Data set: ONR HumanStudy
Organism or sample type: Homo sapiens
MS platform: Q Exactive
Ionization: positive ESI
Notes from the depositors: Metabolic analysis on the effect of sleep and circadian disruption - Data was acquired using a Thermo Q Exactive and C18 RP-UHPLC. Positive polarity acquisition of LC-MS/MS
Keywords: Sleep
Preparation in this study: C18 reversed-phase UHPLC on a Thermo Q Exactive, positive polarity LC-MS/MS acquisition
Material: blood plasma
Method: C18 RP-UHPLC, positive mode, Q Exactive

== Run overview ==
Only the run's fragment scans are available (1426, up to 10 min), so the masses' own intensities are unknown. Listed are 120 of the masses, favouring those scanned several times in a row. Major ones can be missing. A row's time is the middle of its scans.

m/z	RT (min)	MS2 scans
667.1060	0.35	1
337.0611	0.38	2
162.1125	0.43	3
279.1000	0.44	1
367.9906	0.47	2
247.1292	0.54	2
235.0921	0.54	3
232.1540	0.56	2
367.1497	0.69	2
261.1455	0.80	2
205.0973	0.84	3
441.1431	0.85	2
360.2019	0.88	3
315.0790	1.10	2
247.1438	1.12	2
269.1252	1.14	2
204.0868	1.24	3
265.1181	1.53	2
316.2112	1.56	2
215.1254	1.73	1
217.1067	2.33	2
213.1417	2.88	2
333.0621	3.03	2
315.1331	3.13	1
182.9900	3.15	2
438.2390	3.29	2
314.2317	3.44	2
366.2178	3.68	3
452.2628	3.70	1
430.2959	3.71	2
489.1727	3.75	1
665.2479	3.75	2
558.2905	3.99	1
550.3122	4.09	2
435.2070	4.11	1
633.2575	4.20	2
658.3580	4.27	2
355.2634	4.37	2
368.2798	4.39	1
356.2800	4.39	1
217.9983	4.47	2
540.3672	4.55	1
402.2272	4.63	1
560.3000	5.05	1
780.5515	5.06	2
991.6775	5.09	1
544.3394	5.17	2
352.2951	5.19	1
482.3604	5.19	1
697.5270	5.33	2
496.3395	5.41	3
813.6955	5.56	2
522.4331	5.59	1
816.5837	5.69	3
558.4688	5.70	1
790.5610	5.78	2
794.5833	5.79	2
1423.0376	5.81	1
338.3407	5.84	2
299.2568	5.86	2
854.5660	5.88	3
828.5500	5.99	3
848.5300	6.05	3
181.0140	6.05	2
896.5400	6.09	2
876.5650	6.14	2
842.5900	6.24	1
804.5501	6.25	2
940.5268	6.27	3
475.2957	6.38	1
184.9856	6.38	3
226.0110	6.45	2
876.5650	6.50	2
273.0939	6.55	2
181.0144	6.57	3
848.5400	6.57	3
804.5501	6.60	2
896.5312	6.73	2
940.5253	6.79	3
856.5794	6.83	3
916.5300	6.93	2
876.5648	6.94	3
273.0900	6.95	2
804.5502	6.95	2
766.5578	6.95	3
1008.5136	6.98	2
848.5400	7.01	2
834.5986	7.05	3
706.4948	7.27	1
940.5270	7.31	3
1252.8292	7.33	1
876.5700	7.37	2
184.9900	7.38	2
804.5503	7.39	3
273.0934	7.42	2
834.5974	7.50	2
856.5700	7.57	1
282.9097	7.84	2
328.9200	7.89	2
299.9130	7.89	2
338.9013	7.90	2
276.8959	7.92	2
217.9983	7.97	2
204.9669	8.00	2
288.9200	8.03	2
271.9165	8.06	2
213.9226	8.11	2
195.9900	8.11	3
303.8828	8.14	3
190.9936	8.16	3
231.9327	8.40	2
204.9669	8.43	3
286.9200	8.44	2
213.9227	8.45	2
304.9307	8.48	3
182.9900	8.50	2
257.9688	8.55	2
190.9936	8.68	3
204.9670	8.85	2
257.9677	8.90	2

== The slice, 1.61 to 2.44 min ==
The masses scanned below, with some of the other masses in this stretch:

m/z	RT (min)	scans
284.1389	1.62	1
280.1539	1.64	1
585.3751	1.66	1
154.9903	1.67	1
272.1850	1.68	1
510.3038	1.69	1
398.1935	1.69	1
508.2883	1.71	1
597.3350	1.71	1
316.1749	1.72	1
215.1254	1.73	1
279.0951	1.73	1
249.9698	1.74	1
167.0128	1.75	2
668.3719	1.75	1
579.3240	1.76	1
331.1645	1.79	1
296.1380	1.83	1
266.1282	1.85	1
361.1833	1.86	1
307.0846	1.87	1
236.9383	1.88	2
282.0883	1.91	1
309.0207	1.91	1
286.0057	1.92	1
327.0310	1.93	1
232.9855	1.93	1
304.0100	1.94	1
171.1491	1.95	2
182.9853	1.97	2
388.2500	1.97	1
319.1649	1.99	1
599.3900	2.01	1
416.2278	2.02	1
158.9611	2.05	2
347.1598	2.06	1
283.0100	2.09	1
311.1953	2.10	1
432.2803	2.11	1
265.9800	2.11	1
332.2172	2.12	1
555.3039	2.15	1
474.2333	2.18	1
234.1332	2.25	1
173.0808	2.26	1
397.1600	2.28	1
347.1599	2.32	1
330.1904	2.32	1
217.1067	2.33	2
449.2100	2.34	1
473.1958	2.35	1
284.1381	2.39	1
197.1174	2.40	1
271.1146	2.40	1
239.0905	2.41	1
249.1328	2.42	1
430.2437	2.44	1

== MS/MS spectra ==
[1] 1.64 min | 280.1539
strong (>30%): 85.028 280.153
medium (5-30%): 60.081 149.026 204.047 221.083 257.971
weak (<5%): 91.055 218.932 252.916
The ion is C15H22NO4+.
Peak formulas, by exact mass: 60.081 = C3H10N+; 85.028 = C4H5O2+; 91.055 = C7H7+; 280.153 = precursor

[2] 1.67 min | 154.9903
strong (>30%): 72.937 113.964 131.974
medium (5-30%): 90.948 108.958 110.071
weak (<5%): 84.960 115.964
Likely inorganic or metal-containing ion.

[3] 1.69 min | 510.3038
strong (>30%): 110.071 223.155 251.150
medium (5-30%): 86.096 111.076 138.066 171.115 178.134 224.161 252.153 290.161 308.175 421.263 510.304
Tentatively CC(C)CC(NC(=O)CNC(=O)C(CC(C)C)NC(=O)C(N)Cc1cnc[nH]1)C(=O)NC(C)C(=O)O or a related isomer (C23H39N7O6, [M+H]+).
Ranked candidates for C23H39N7O6 [M+H]+: CC(C)CC(NC(=O)CNC(=O)C(CC(C)C)NC(=O)C(N)Cc1cnc[nH]1)C(=O)NC(C)C(=O)O: 0.32; CCC(C)C(NC(=O)C(N)Cc1cnc[nH]1)C(=O)NCC(=O)NC(CC(C)C)C(=O)NC(C)C(=O)O (in silico): 0.03; other: 0.65
Peak formulas, by exact mass: 86.096 = C5H12N+; 110.071 = C5H8N3+; 138.066 = C6H8N3O+; 178.134 = C10H16N3+; 510.304 = precursor

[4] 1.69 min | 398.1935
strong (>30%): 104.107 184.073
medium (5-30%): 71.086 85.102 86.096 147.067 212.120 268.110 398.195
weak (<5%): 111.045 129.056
Tentatively the lipid LPC 8:1;O (C16H32NO8P, [M+H]+).
Peak formulas, by exact mass: 71.086 = C5H11+; 85.102 = C6H13+; 86.096 = C5H12N+; 104.107 = C5H14NO+; 111.045 = C6H7O2+; 184.073 = C5H15NO4P+; 268.110 = C13H19NO3P+; 398.195 = precursor

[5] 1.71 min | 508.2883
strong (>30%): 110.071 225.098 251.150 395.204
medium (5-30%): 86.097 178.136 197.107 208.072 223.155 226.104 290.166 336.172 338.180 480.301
Likely formula C23H37N7O6 ([M+H]+, ion C23H38N7O6+).
Peak formulas, by exact mass: 86.097 = C5H12N+; 110.071 = C5H8N3+; 178.136 = C12H18O+•; 197.107 = C13H13N2+; 208.072 = C9H10N3O3+; 225.098 = C9H13N4O3+; 395.204 = C17H27N6O5+

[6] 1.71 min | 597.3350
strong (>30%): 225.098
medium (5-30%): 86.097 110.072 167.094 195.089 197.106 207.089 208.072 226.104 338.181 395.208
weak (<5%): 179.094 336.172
Likely formula C26H44N8O8 ([M+H]+, ion C26H45N8O8+).
Peak formulas, by exact mass: 86.097 = C5H12N+; 110.072 = C5H8N3+; 167.094 = C9H13NO2+•; 197.106 = C13H13N2+; 208.072 = C9H10N3O3+

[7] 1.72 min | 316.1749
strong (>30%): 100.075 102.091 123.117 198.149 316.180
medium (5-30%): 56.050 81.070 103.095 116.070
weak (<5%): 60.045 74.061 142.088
Formula candidates: C15H26NO6+, score 0.74. If C15H26NO6+: assigned ions: 198.149 C11H20NO2+, 123.117 C9H15+, 116.070 C5H10NO2+, 102.091 C5H12NO+, 100.075 C5H10NO+, 81.070 C6H9+, 74.061 C3H8NO+, 60.045 C2H6NO+, 56.050 C3H6N+.

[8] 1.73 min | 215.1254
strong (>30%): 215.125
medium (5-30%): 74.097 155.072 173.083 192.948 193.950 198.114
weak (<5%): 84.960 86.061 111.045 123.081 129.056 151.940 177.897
No annotation.

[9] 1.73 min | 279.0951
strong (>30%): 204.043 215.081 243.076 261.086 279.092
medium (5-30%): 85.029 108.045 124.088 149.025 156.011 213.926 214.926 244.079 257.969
Low-mass fragments fit 108.045 C6H6NO+, 85.029 C4H5O2+.

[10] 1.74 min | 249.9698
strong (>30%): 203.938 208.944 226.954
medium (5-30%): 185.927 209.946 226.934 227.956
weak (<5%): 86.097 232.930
Likely inorganic or metal-containing ion.

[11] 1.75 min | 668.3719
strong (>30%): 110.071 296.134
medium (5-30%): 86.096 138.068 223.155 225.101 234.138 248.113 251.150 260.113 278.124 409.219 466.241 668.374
Likely formula C29H49N9O9 ([M+H]+, ion C29H50N9O9+). Likely class: Polypeptides.
Peak formulas, by exact mass: 86.096 = C5H12N+; 110.071 = C5H8N3+; 225.101 = C14H13N2O+; 668.374 = precursor

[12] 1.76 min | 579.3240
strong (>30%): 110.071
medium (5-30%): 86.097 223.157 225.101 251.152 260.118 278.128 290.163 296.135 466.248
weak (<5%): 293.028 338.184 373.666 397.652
Likely formula C26H42N8O7 ([M+H]+, ion C26H43N8O7+).
Peak formulas, by exact mass: 86.097 = C5H12N+; 110.071 = C5H8N3+; 260.118 = C17H14N3+; 278.128 = C17H16N3O+; 296.135 = C12H18N5O4+

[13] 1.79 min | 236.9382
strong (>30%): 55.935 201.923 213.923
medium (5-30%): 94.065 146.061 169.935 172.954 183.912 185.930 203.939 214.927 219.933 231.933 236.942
Likely inorganic or metal-containing ion.

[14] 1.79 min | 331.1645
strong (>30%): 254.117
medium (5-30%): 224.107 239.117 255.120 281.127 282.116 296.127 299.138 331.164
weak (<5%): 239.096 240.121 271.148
Likely formula C18H22N2O4 ([M+H]+, ion C18H23N2O4+).
Peak formulas, by exact mass: 224.107 = C15H14NO+; 239.117 = C15H15N2O+ loss of C3H8O3; 254.117 = C16H16NO2+ loss of C2H7NO2; 281.127 = C17H17N2O2+; 296.127 = C18H18NO3+ loss of H2O + NH3; 299.138 = C17H19N2O3+ loss of CH4O; 331.164 = precursor

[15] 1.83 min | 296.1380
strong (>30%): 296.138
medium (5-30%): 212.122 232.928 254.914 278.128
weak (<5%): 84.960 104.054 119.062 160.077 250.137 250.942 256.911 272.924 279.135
Precursor loses H2O to 278.128.

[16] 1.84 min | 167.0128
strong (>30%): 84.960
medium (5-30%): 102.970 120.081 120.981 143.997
Likely inorganic or metal-containing ion.

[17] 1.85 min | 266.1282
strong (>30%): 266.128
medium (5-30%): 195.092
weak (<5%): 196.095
Likely formula C16H15N3O ([M+H]+, ion C16H16N3O+).
Peak formulas, by exact mass: 195.092 = C13H11N2+ loss of C3H5NO; 266.128 = precursor

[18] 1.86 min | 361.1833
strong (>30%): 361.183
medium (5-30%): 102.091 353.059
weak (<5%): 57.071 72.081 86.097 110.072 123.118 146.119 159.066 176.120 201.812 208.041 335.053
Tentative composition C13H25N6O6+. The call may need more than this one scan.
Ranked candidates for C13H24N6O6 [M+H]+: Arg-Gly-Glu, NC(N)=NCCCC(N)C(=O)NCC(=O)NC(CCC(=O)O)C(=O)O: 0.26; other: 0.74
Peak formulas, by exact mass: 57.071 = C4H9+; 72.081 = C4H10N+; 86.097 = C5H12N+; 102.091 = C5H12NO+; 123.118 = C9H15+; 361.183 = precursor

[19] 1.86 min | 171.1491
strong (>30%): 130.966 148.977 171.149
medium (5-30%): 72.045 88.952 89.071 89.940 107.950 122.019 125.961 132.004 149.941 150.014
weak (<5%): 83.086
Tentative composition C9H19N2O+. Some main peaks are unassigned, so the spectrum may be mixed.

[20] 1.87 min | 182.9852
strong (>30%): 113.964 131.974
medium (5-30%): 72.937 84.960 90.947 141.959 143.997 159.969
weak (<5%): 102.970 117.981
Likely inorganic or metal-containing ion.

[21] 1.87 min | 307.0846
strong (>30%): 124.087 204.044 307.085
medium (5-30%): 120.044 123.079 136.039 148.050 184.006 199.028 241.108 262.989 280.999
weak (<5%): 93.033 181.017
Likely Cc1cc(C)nc(NS(=O)(=O)c2ccc(NC=O)cc2)n1 (C13H14N4O3S, [M+H]+).
Ranked candidates for C13H14N4O3S [M+H]+: Cc1cc(C)nc(NS(=O)(=O)c2ccc(NC=O)cc2)n1: 0.72; other: 0.28
Peak formulas, by exact mass: 93.033 = C6H5O+; 120.044 = C7H6NO+ (*c1ccc(NC=O)cc1); 123.079 = C6H9N3+•; 124.087 = C6H10N3+ (*Nc1nc(C)cc(C)n1); 136.039 = C7H6NO2+; 148.050 = C7H6N3O+; 181.017 = C6H5N4OS+; 184.006 = C7H6NO3S+ (*S(=O)(=O)c1ccc(NC=O)cc1); 199.028 = C6H7N4O2S+; 204.044 = C6H10N3O3S+; 241.108 = C13H13N4O+ loss of H2O2S; 307.085 = precursor

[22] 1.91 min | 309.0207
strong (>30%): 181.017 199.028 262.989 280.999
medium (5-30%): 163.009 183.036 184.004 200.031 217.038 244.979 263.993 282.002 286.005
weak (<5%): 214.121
Likely calcium adduct ion: CaC11H13N2O4S+.

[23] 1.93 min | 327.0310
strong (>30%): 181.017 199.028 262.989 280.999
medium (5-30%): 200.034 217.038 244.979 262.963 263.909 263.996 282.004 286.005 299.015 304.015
No annotation.

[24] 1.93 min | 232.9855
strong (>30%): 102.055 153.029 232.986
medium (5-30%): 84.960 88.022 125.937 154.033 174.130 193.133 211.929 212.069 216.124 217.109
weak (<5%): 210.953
Precursor loses SO3 to 153.029.

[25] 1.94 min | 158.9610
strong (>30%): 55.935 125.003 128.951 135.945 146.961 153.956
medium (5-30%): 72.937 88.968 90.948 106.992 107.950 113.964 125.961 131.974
Likely inorganic or metal-containing ion.

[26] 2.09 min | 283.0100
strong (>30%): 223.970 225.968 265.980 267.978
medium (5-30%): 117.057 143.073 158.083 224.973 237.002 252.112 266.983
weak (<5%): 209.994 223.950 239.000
Likely formula C11H11BrN2O2 ([M+H]+, ion C11H12BrN2O2+).
Ranked candidates for C11H11BrN2O2 [M+H]+: 5-Bromo-tryptophan, NC(Cc1c[nH]c2ccc(Br)cc12)C(=O)O: 0.22; 2-amino-3-(6-bromo-1H-indol-3-yl)propanoic acid, NC(Cc1c[nH]c2cc(Br)ccc12)C(=O)O: 0.21; other: 0.57
Peak formulas, by exact mass: 117.057 = C8H7N+•; 143.073 = C10H9N+•; 223.970 = C9H7BrNO+ loss of C2H5NO; 237.002 = C10H10BrN2+ loss of CH2O2; 265.980 = C11H9BrNO2+ loss of NH3

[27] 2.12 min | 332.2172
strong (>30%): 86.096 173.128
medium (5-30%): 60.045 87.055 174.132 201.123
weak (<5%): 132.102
Likely formula C15H29N3O5 ([M+H]+, ion C15H30N3O5+).
Ranked candidates for C15H29N3O5 [M+H]+: Ser-Ile-Ile, CCC(C)C(NC(=O)C(NC(=O)C(N)CO)C(C)CC)C(=O)O: 0.16; Ser-Ile-Leu, CCC(C)C(NC(=O)C(N)CO)C(=O)NC(CC(C)C)C(=O)O: 0.10; Ser-Leu-Leu, CC(C)CC(NC(=O)C(CC(C)C)NC(=O)C(N)CO)C(=O)O: 0.04; Ser-Leu-Ile, CCC(C)C(NC(=O)C(CC(C)C)NC(=O)C(N)CO)C(=O)O: 0.04; other: 0.66
Peak formulas, by exact mass: 60.045 = C2H6NO+; 86.096 = C5H12N+; 87.055 = C3H7N2O+; 132.102 = C6H14NO2+; 173.128 = C8H17N2O2+; 201.123 = C9H17N2O3+

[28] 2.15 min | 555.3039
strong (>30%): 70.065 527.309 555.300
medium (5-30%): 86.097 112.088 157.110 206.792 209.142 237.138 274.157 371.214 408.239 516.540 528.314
Likely formula C27H38N8O5 ([M+H]+, ion C27H39N8O5+).
Ranked candidates: NC(N)=NCCCC(N)C(=O)N1CCCC1C(=O)N1CCCC1C(=O)NCC(=O)NC(Cc1ccccc1)C(=O)O as [M+H-H2O]+: 0.06; N=C(N)NCCCC1NC(=O)C2CCCN2C(=O)C(Cc2ccccc2)NC(=O)CNC(=O)C2CCCN2C1=O as [M+H]+ (in silico): 0.06; N=C(N)NCCCC(N)C(=O)N1CCCC1C(=O)N1CCCC1C(=O)NC(Cc1c[nH]c2ccccc12)C(=O)O as [M+H]+ (in silico): 0.03; other: 0.85
Peak formulas, by exact mass: 70.065 = C4H8N+; 86.097 = C5H12N+; 237.138 = C16H17N2+; 408.239 = C23H30N5O2+; 527.309 = C26H39N8O4+ loss of CO; 555.300 = precursor

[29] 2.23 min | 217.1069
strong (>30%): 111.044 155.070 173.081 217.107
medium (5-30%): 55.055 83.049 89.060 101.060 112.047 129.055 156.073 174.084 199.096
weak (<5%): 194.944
The ion is C10H17O5+.
Peak formulas, by exact mass: 55.055 = C4H7+; 83.049 = C5H7O+; 89.060 = C4H9O2+; 101.060 = C5H9O2+; 111.044 = C6H7O2+; 129.055 = C6H9O3+ loss of C4H8O2; 155.070 = C8H11O3+ loss of C2H6O2; 173.081 = C8H13O4+ loss of C2H4O; 199.096 = C10H15O4+ loss of H2O; 217.107 = precursor

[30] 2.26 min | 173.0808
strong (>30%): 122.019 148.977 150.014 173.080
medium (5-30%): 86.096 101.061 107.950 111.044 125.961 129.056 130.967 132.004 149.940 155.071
Precursor loses H2O to 155.071. Low-mass fragments fit 101.061 C5H9O2+.

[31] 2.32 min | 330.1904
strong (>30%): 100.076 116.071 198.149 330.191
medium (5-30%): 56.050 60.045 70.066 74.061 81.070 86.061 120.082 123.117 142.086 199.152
The ion is C16H28NO6+.
Peak formulas, by exact mass: 56.050 = C3H6N+; 60.045 = C2H6NO+; 70.066 = C4H8N+; 74.061 = C3H8NO+; 81.070 = C6H9+; 86.061 = C4H8NO+; 100.076 = C5H10NO+; 116.071 = C5H10NO2+; 123.117 = C9H15+; 142.086 = C7H12NO2+; 198.149 = C11H20NO2+; 330.191 = precursor

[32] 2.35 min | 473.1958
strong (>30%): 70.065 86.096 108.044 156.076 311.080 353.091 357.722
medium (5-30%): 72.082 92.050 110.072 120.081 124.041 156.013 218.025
Low-mass fragments fit 120.081 C8H10N+, 92.050 C6H6N+, 86.096 C5H12N+, 72.082 C4H10N+, 70.065 C4H8N+. Possible markers: 86.096 (leucine or isoleucine immonium), 70.065 (proline immonium).

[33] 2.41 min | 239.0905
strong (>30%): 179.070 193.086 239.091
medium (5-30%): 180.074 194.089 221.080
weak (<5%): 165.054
Likely formula C12H14O5 ([M+H]+, ion C12H15O5+).
Ranked candidates for C12H14O5 [M+H]+: 3-carboxy-4-methyl-5-propylene-2-furanpropanoic acid, CC=Cc1oc(CCC(=O)O)c(C(=O)O)c1C: 0.35; 3,4-dimethyl-5-carboxyethyl-2-furanacrylic acid, Cc1c(C=CC(=O)O)oc(CCC(=O)O)c1C: 0.14; CC1=CC(=O)C(CC(=O)O)(CC(=O)O)C(C)=C1: 0.04; CC1=CC=C(C)C(CC(=O)O)(CC(=O)O)C1=O: 0.03; other: 0.44
Peak formulas, by exact mass: 165.054 = C9H9O3+ loss of C3H6O2; 179.070 = C10H11O3+ loss of C2H4O2; 193.086 = C11H13O3+ loss of CH2O2; 221.080 = C12H13O4+ loss of H2O; 239.091 = precursor

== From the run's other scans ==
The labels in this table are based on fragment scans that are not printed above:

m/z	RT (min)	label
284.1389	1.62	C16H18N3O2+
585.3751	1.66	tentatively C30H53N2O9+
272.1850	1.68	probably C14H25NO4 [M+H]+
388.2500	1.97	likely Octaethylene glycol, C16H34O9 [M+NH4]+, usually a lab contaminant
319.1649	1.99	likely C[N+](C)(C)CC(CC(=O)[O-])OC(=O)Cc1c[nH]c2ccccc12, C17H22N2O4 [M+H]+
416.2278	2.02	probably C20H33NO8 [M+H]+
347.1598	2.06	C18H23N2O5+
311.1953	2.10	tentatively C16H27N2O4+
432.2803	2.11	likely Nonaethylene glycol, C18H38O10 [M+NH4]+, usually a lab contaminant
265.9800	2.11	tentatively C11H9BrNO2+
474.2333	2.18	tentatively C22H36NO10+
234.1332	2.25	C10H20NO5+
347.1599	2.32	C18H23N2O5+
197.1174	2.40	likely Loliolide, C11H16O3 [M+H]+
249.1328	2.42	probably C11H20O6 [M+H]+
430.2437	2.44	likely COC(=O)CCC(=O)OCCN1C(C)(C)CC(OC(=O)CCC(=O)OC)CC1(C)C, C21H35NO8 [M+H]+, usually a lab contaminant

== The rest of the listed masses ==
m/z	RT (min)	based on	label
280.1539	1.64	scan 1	C15H22NO4+
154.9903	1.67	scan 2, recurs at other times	probably an inorganic or metal-containing ion (perhaps background, or a peak's tail)
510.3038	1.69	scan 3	tentatively CC(C)CC(NC(=O)CNC(=O)C(CC(C)C)NC(=O)C(N)Cc1cnc[nH]1)C(=O)NC(C)C(=O)O or an isomer, C23H39N7O6 [M+H]+
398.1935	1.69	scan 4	tentatively LPC 8:1;O, C16H32NO8P [M+H]+
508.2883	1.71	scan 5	probably C23H37N7O6 [M+H]+
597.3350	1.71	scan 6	probably C26H44N8O8 [M+H]+
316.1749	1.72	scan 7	unknown
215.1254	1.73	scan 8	unknown
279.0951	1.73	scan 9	unknown
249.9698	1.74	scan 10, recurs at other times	probably an inorganic or metal-containing ion (perhaps background, or a peak's tail)
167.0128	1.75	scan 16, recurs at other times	probably an inorganic or metal-containing ion (perhaps background, or a peak's tail)
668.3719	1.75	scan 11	probably C29H49N9O9 [M+H]+
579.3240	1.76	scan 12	probably C26H42N8O7 [M+H]+
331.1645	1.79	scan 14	probably C18H22N2O4 [M+H]+
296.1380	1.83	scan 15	unknown
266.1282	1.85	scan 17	probably C16H15N3O [M+H]+
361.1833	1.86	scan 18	tentatively C13H25N6O6+
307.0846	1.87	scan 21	likely Cc1cc(C)nc(NS(=O)(=O)c2ccc(NC=O)cc2)n1, C13H14N4O3S [M+H]+
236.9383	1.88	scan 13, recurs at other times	probably an inorganic or metal-containing ion (perhaps background, or a peak's tail)
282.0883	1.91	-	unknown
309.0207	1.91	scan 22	probably a calcium adduct ion
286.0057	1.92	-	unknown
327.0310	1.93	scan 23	unknown
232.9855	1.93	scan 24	unknown
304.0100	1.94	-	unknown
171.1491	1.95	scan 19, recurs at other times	tentatively C9H19N2O+ (the spectrum may be mixed) (perhaps background, or a peak's tail)
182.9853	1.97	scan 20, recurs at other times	probably an inorganic or metal-containing ion (perhaps background, or a peak's tail)
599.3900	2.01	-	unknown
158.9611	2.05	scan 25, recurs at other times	probably an inorganic or metal-containing ion (perhaps background, or a peak's tail)
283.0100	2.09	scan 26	probably C11H11BrN2O2 [M+H]+
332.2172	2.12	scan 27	probably C15H29N3O5 [M+H]+
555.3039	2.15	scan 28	probably C27H38N8O5 [M+H]+
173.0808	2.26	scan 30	unknown
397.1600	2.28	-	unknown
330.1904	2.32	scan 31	C16H28NO6+
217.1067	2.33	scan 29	C10H17O5+
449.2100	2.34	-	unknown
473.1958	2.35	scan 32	unknown
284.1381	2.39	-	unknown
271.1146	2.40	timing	probably [M+Na]+ of the molecule that gives 249.1328 (C11H20O6)
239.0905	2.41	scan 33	probably C12H14O5 [M+H]+

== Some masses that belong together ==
- At 2.42 min, 2 masses probably come from one molecule, C11H20O6: 249.1328 [M+H]+ and 271.1146 [M+Na]+.